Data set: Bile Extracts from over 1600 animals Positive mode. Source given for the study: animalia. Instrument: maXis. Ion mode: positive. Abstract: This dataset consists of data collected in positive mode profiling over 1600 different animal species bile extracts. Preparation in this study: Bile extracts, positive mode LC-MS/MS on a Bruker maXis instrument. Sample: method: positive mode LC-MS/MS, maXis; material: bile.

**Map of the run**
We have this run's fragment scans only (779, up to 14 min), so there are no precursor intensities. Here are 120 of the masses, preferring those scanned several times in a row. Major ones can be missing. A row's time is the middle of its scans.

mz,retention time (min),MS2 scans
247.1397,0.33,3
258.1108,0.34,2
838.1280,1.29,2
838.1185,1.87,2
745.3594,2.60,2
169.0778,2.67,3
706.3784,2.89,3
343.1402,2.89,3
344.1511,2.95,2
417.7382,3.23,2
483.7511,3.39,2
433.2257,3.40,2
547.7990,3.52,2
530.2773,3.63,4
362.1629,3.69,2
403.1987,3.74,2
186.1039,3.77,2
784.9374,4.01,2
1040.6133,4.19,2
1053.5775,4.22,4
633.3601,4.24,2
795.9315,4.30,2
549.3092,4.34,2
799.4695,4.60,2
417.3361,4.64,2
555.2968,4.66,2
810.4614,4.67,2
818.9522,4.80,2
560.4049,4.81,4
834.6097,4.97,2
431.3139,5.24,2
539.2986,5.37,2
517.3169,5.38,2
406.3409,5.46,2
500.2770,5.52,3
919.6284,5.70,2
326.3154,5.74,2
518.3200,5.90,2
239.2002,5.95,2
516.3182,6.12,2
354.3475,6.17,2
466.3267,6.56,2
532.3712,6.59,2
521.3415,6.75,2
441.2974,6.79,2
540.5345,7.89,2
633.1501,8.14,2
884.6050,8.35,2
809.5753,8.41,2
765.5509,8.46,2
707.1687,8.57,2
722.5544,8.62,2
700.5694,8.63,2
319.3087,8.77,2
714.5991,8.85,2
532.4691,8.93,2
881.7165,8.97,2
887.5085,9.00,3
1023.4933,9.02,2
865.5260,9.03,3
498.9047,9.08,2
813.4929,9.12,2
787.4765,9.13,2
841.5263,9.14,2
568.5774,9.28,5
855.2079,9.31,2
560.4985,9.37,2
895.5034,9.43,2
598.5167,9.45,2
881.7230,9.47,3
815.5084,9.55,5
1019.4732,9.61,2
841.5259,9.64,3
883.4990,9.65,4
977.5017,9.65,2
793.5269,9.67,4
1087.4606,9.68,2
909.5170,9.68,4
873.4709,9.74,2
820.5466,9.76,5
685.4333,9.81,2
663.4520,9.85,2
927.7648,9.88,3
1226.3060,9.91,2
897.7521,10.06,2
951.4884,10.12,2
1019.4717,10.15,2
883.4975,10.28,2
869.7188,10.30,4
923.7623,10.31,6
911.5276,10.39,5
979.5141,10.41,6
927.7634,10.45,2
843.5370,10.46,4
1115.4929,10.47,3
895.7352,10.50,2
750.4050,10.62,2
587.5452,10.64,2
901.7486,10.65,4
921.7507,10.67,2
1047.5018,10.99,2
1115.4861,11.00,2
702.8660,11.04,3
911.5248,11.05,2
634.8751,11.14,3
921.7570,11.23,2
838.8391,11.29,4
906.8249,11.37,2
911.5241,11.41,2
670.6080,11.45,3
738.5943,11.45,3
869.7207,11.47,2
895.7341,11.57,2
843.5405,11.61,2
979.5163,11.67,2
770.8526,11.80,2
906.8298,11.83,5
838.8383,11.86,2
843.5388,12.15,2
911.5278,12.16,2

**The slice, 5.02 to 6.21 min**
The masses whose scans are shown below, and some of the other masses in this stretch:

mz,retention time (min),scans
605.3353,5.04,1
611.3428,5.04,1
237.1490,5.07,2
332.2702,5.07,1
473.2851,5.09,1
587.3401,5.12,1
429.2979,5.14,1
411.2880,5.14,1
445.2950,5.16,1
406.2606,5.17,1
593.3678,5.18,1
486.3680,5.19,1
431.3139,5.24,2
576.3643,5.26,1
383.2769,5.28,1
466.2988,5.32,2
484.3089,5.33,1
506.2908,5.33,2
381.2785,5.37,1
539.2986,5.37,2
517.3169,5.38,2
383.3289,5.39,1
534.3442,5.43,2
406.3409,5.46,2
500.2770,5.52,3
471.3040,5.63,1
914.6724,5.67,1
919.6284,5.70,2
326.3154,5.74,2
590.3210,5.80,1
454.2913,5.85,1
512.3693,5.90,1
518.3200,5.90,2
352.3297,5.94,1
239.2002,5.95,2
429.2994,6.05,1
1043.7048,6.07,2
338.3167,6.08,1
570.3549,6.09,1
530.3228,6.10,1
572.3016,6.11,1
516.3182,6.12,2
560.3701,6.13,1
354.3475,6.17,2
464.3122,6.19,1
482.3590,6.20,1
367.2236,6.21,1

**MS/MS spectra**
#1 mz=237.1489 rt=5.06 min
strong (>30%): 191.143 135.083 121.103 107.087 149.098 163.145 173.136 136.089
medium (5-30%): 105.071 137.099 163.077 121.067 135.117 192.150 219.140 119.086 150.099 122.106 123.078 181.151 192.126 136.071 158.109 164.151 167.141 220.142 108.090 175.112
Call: Mass differences fit CH2O2 to 191.143. Small ions: 135.117 C10H15+, 121.103 C9H13+, 119.086 C9H11+, 107.087 C8H11+.

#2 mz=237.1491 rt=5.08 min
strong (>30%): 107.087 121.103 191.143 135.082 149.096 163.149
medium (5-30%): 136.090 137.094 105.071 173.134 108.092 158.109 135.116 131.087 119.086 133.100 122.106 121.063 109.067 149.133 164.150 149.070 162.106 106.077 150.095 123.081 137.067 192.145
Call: C14H21O3+; most likely C14H20O3 as [M+H]+. No structure assigned.
Peaks:
- 105.071 = C8H9+
- 107.087 = C8H11+
- 119.086 = C9H11+
- 121.063 = C8H9O+
- 123.081 = C8H11O+
- 133.100 = C10H13+
- 135.082 = C9H11O+
- 135.116 = C10H15+
- 149.096 = C10H13O+ loss of C4H8O2
- 149.133 = C11H17+ loss of C3H4O3
- 163.149 = C12H19+ loss of C2H2O3
- 173.134 = C13H17+ loss of CH2O2 + H2O
- 191.143 = C13H19O+ loss of CH2O2

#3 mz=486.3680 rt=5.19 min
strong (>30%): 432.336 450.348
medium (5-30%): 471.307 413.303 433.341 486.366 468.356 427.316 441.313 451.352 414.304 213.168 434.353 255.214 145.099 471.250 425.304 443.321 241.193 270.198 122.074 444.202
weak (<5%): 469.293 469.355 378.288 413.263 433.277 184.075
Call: Mass differences fit H2O to 468.356, 2 H2O to 450.348, 3 H2O to 432.336. Ranked ion formulas (unconfirmed): C29H48N3O3+, score 0.46.

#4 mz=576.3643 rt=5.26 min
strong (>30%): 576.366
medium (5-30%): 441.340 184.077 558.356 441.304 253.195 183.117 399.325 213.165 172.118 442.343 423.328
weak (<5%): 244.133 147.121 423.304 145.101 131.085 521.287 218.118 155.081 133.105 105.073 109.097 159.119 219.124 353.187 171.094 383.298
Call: Mass differences fit H2O to 558.356. Ranked ion formulas (unconfirmed): C31H50N3O7+, score 0.34.

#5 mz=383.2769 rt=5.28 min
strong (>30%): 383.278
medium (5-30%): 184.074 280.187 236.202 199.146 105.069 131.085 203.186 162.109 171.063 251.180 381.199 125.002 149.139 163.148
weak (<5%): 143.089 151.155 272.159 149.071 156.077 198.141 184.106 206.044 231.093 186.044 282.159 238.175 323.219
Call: Small ions: 149.139 C5H17N4O+.

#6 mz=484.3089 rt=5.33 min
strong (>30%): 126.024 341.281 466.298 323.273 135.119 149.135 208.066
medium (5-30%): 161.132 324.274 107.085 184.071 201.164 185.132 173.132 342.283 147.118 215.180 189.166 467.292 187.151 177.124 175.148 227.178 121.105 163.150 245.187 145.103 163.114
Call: [M+H]+ of C26H45NO5S; best candidate, uncertain: Taurolithocholic acid, CC(CCC(=O)NCCS(=O)(=O)O)C1CCC2C3CCC4CC(O)CCC4(C)C3CCC12C.
Structure candidates for C26H45NO5S [M+H]+, most likely first:
- 56% Taurolithocholic acid, CC(CCC(=O)NCCS(=O)(=O)O)C1CCC2C3CCC4CC(O)CCC4(C)C3CCC12C
- 4% CC(CCC(=O)NCCS(=O)(=O)O)C1CCC2C3CCC4CC(O)CCC4(C)C3CC(C)C12
- 40% none of these
Peaks:
- 107.085 = C8H11+
- 145.103 = C8H17S+
- 147.118 = C11H15+
- 161.132 = C12H17+
- 163.114 = C8H19OS+
- 173.132 = C13H17+
- 175.148 = C13H19+
- 185.132 = C14H17+
- 187.151 = C11H23S+
- 189.166 = C11H25S+
- 201.164 = C15H21+
- 208.066 = C7H14NO4S+
- 227.178 = C17H23+
- 324.274 = C20H38NS+
- 341.281 = C24H37O+
- 466.298 = C26H44NO4S+ loss of H2O

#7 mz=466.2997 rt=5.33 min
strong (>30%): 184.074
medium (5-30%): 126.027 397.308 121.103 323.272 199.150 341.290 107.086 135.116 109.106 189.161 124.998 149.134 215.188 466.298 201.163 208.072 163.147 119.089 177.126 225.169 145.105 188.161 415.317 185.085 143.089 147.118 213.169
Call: Appears at about the same time as scan 6, and the two masses fit one molecule, C26H45NO5S, as [M+H]+ there and [M+H-H2O]+ here. Without that clue: Small ions: 107.086 C8H11+. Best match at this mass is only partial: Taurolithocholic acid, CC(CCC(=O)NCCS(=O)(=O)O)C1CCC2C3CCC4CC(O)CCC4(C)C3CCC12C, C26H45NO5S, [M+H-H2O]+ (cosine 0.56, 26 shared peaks).

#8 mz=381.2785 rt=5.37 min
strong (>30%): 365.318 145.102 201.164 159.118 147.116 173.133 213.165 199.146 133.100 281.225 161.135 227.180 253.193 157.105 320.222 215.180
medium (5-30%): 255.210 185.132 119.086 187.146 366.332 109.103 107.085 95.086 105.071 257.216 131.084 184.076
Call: Ion formula probably C26H37O2+. This ion alone may not settle the call.
Peaks:
- 95.086 = C7H11+
- 105.071 = C8H9+
- 107.085 = C8H11+
- 119.086 = C9H11+
- 131.084 = C10H11+
- 133.100 = C10H13+
- 145.102 = C11H13+
- 147.116 = C11H15+
- 173.133 = C13H17+
- 185.132 = C14H17+
- 187.146 = C14H19+
- 199.146 = C15H19+
- 201.164 = C15H21+
- 213.165 = C16H21+
- 215.180 = C16H23+
- 227.180 = C17H23+
- 253.193 = C19H25+
- 255.210 = C19H27+
- 281.225 = C21H29+

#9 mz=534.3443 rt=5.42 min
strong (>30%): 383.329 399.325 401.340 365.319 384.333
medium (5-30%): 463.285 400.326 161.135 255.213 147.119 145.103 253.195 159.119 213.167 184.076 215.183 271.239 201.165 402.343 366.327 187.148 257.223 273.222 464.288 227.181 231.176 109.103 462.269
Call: Ion formula C27H52NO7S+; adduct and structure open. Class: Steroids and steroid derivatives.
Peaks:
- 145.103 = C8H17S+
- 147.119 = C8H19S+
- 159.119 = C9H19S+
- 161.135 = C9H21S+
- 184.076 = C12H10NO+
- 187.148 = C14H19+
- 213.167 = C13H25S+
- 215.183 = C13H27S+
- 253.195 = C19H25+
- 257.223 = C19H29+
- 271.239 = C20H31+
- 365.319 = C24H45S+
- 399.325 = C24H47O2S+
- 401.340 = C24H49O2S+
- 463.285 = C27H43O4S+

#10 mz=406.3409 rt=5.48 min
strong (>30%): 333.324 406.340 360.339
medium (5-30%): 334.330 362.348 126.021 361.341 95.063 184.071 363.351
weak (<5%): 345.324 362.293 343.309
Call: C24H44N3O2+; most likely C24H43N3O2 as [M+H]+. No structure assigned. Class: Carboxylic acids and derivatives.
Peaks:
- 333.324 = C22H41N2+ loss of C2H3NO2
- 343.309 = C23H39N2+ loss of CH5NO2
- 345.324 = C23H41N2+ loss of CH3NO2
- 360.339 = C23H42N3+ loss of CH2O2
- 406.340 = C24H44N3O2+ (precursor)

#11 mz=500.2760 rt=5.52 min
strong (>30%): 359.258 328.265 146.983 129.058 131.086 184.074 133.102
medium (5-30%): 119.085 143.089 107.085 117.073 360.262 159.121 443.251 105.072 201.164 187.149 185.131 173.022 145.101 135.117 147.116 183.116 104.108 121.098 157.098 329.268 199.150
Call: Ion formula C25H43NO7P+; adduct and structure open. Class: Glycerophospholipids.
Peaks:
- 104.108 = C5H14NO+
- 107.085 = C8H11+
- 119.085 = C9H11+
- 131.086 = C10H11+
- 133.102 = C10H13+
- 135.117 = C10H15+
- 145.101 = C11H13+
- 146.983 = C4H4O4P+
- 147.116 = C11H15+
- 185.131 = C14H17+
- 187.149 = C14H19+
- 201.164 = C15H21+
- 328.265 = C22H34NO+
- 359.258 = C23H35O3+
- 443.251 = C23H40O6P+ loss of C2H3NO

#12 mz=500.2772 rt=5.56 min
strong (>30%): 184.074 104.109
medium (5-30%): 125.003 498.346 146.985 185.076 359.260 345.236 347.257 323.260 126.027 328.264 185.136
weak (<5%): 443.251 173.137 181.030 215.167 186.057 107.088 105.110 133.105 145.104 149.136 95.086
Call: Ion formula C25H43NO7P+; adduct and structure open. Class: Glycerophospholipids. A better scan would help confirm this.
Peaks:
- 95.086 = C7H11+
- 146.985 = C4H4O4P+
- 186.057 = C11H8NO2+
- 323.260 = C20H35O3+
- 328.264 = C22H34NO+
- 347.257 = C22H35O3+
- 359.260 = C23H35O3+
- 443.251 = C23H40O6P+ loss of C2H3NO

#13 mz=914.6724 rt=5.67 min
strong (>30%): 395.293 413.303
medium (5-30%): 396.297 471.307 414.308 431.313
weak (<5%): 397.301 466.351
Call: Ion formula C54H92NO10+; adduct and structure open. This ion alone may not settle the call.
Peaks:
- 395.293 = C27H39O2+
- 413.303 = C27H41O3+
- 431.313 = C27H43O4+

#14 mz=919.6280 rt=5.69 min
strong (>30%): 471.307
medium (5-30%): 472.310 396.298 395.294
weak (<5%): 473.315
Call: Ion formula C54H88NaO10+; adduct and structure open. Class: Steroids and steroid derivatives.

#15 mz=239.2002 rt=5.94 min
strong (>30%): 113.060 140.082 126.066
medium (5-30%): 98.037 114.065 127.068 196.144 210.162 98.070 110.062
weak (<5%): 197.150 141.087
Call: Ranked ion formulas (unconfirmed): C15H27O2+, score 0.64.

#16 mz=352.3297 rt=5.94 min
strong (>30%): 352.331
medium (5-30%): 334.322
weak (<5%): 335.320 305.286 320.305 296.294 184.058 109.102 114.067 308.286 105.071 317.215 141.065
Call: Mass differences fit H2O to 334.322. Ranked ion formulas (unconfirmed): C21H42N3O+, score 0.80. If right, neutral C21H41N3O, [M+H]+. Assuming C21H42N3O+: peaks explained: 334.322 C21H40N3+, 320.305 C20H38N3+, 296.294 C19H38NO+, 114.067 C4H8N3O+, 109.102 C8H13+, 105.071 C8H9+.

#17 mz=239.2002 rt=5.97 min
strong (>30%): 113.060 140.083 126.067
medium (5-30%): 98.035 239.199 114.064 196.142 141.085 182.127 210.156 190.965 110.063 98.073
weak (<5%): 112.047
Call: Ranked ion formulas (unconfirmed): C15H27O2+, score 0.62.

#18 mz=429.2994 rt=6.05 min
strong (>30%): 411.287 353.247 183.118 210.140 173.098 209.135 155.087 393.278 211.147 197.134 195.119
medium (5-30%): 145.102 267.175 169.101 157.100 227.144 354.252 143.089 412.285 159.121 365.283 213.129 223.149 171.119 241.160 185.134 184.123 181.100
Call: Ion formula C27H41O4+; adduct and structure open. Class: Steroids and steroid derivatives.
Peaks:
- 145.102 = C11H13+
- 155.087 = C12H11+
- 157.100 = C12H13+
- 169.101 = C13H13+
- 173.098 = C12H13O+
- 181.100 = C14H13+
- 183.118 = C14H15+
- 185.134 = C14H17+
- 195.119 = C15H15+
- 197.134 = C15H17+
- 211.147 = C16H19+
- 213.129 = C15H17O+
- 223.149 = C17H19+
- 227.144 = C16H19O+
- 241.160 = C17H21O+
- 267.175 = C19H23O+
- 353.247 = C24H33O2+ loss of C3H8O2
- 365.283 = C26H37O+ loss of CH2O2 + H2O
- 393.278 = C27H37O2+ loss of 2 H2O
- 411.287 = C27H39O3+ loss of H2O

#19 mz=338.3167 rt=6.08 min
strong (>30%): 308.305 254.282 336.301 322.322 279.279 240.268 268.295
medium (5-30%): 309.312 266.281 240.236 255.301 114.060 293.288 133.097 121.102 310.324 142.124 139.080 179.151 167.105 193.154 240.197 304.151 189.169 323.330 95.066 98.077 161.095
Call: Mass differences fit CO to 310.324, CH2O to 308.305. Small ions: 121.102 C9H13+. Ranked ion formulas (unconfirmed): C20H40N3O+, score 0.18.

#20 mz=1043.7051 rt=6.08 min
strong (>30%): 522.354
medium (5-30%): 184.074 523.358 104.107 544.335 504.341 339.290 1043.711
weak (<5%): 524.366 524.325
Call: Ion formula C52H105N2O14P2+; adduct and structure open. Some main peaks are unassigned, so the spectrum may be mixed.

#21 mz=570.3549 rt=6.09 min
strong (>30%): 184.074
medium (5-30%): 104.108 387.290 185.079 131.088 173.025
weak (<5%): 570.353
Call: lysophosphatidylcholine; LPC 22:5; C30H52NO7P; [M+H]+.
Peaks:
- 104.108 = C5H14NO+
- 387.290 = C25H39O3+
- 570.353 = C30H53NO7P+ (precursor)

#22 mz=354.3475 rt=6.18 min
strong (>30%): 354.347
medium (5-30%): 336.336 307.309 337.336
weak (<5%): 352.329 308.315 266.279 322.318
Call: Ion formula probably C21H44N3O+.
Peaks:
- 307.309 = C20H39N2+ loss of CH5NO
- 322.318 = C20H40N3+ loss of CH4O
- 336.336 = C21H42N3+ loss of H2O
- 354.347 = C21H44N3O+ (precursor)

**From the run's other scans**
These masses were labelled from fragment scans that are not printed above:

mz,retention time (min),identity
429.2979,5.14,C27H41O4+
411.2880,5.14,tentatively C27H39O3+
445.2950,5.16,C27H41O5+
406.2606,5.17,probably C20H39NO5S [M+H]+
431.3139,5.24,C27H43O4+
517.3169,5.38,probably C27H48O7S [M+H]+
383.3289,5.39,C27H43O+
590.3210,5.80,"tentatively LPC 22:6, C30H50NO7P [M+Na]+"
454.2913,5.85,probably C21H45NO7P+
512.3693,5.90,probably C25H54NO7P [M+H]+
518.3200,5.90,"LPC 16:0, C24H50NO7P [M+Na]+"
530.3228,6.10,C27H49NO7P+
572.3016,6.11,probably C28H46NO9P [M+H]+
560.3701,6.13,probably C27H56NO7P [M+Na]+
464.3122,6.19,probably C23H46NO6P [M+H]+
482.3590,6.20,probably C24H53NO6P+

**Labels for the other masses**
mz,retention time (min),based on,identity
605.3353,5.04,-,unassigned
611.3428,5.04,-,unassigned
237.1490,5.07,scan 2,probably C14H20O3 [M+H]+
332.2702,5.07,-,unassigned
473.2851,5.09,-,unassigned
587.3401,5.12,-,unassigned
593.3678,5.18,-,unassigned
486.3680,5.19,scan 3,unassigned
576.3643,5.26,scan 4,unassigned
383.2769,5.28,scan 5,unassigned
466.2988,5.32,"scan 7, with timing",probably [M+H-H2O]+ of the molecule that gives 484.3089 (tentatively Taurolithocholic acid)
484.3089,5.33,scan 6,"tentatively Taurolithocholic acid, C26H45NO5S [M+H]+"
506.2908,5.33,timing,probably [M+Na]+ of the molecule that gives 484.3089 (tentatively Taurolithocholic acid)
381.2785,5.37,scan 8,tentatively C26H37O2+
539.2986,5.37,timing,probably [M+Na]+ of the molecule that gives 517.3169 (C27H48O7S)
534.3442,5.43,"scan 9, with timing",probably [M+NH4]+ of the molecule that gives 517.3169 (C27H48O7S)
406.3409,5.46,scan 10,probably C24H43N3O2 [M+H]+
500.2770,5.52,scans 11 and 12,C25H43NO7P+
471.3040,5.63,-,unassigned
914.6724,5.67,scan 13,probably C54H92NO10+
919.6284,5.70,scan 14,C54H88NaO10+
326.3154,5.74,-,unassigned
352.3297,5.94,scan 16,unassigned
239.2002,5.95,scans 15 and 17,unassigned
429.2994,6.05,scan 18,C27H41O4+
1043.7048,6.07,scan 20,probably C52H105N2O14P2+ (the spectrum may be mixed)
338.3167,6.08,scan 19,unassigned
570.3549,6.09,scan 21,"LPC 22:5, C30H52NO7P [M+H]+"
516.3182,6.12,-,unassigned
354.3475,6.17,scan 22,tentatively C21H44N3O+
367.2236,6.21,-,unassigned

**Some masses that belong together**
- At 5.33 min, 3 masses probably come from one molecule, tentatively Taurolithocholic acid (C26H45NO5S): 484.3089 [M+H]+, 506.2908 [M+Na]+ and 466.2988 [M+H-H2O]+.
- At 5.38 min, 3 masses probably come from one molecule, C27H48O7S: 517.3169 [M+H]+, 539.2986 [M+Na]+ and 534.3442 [M+NH4]+.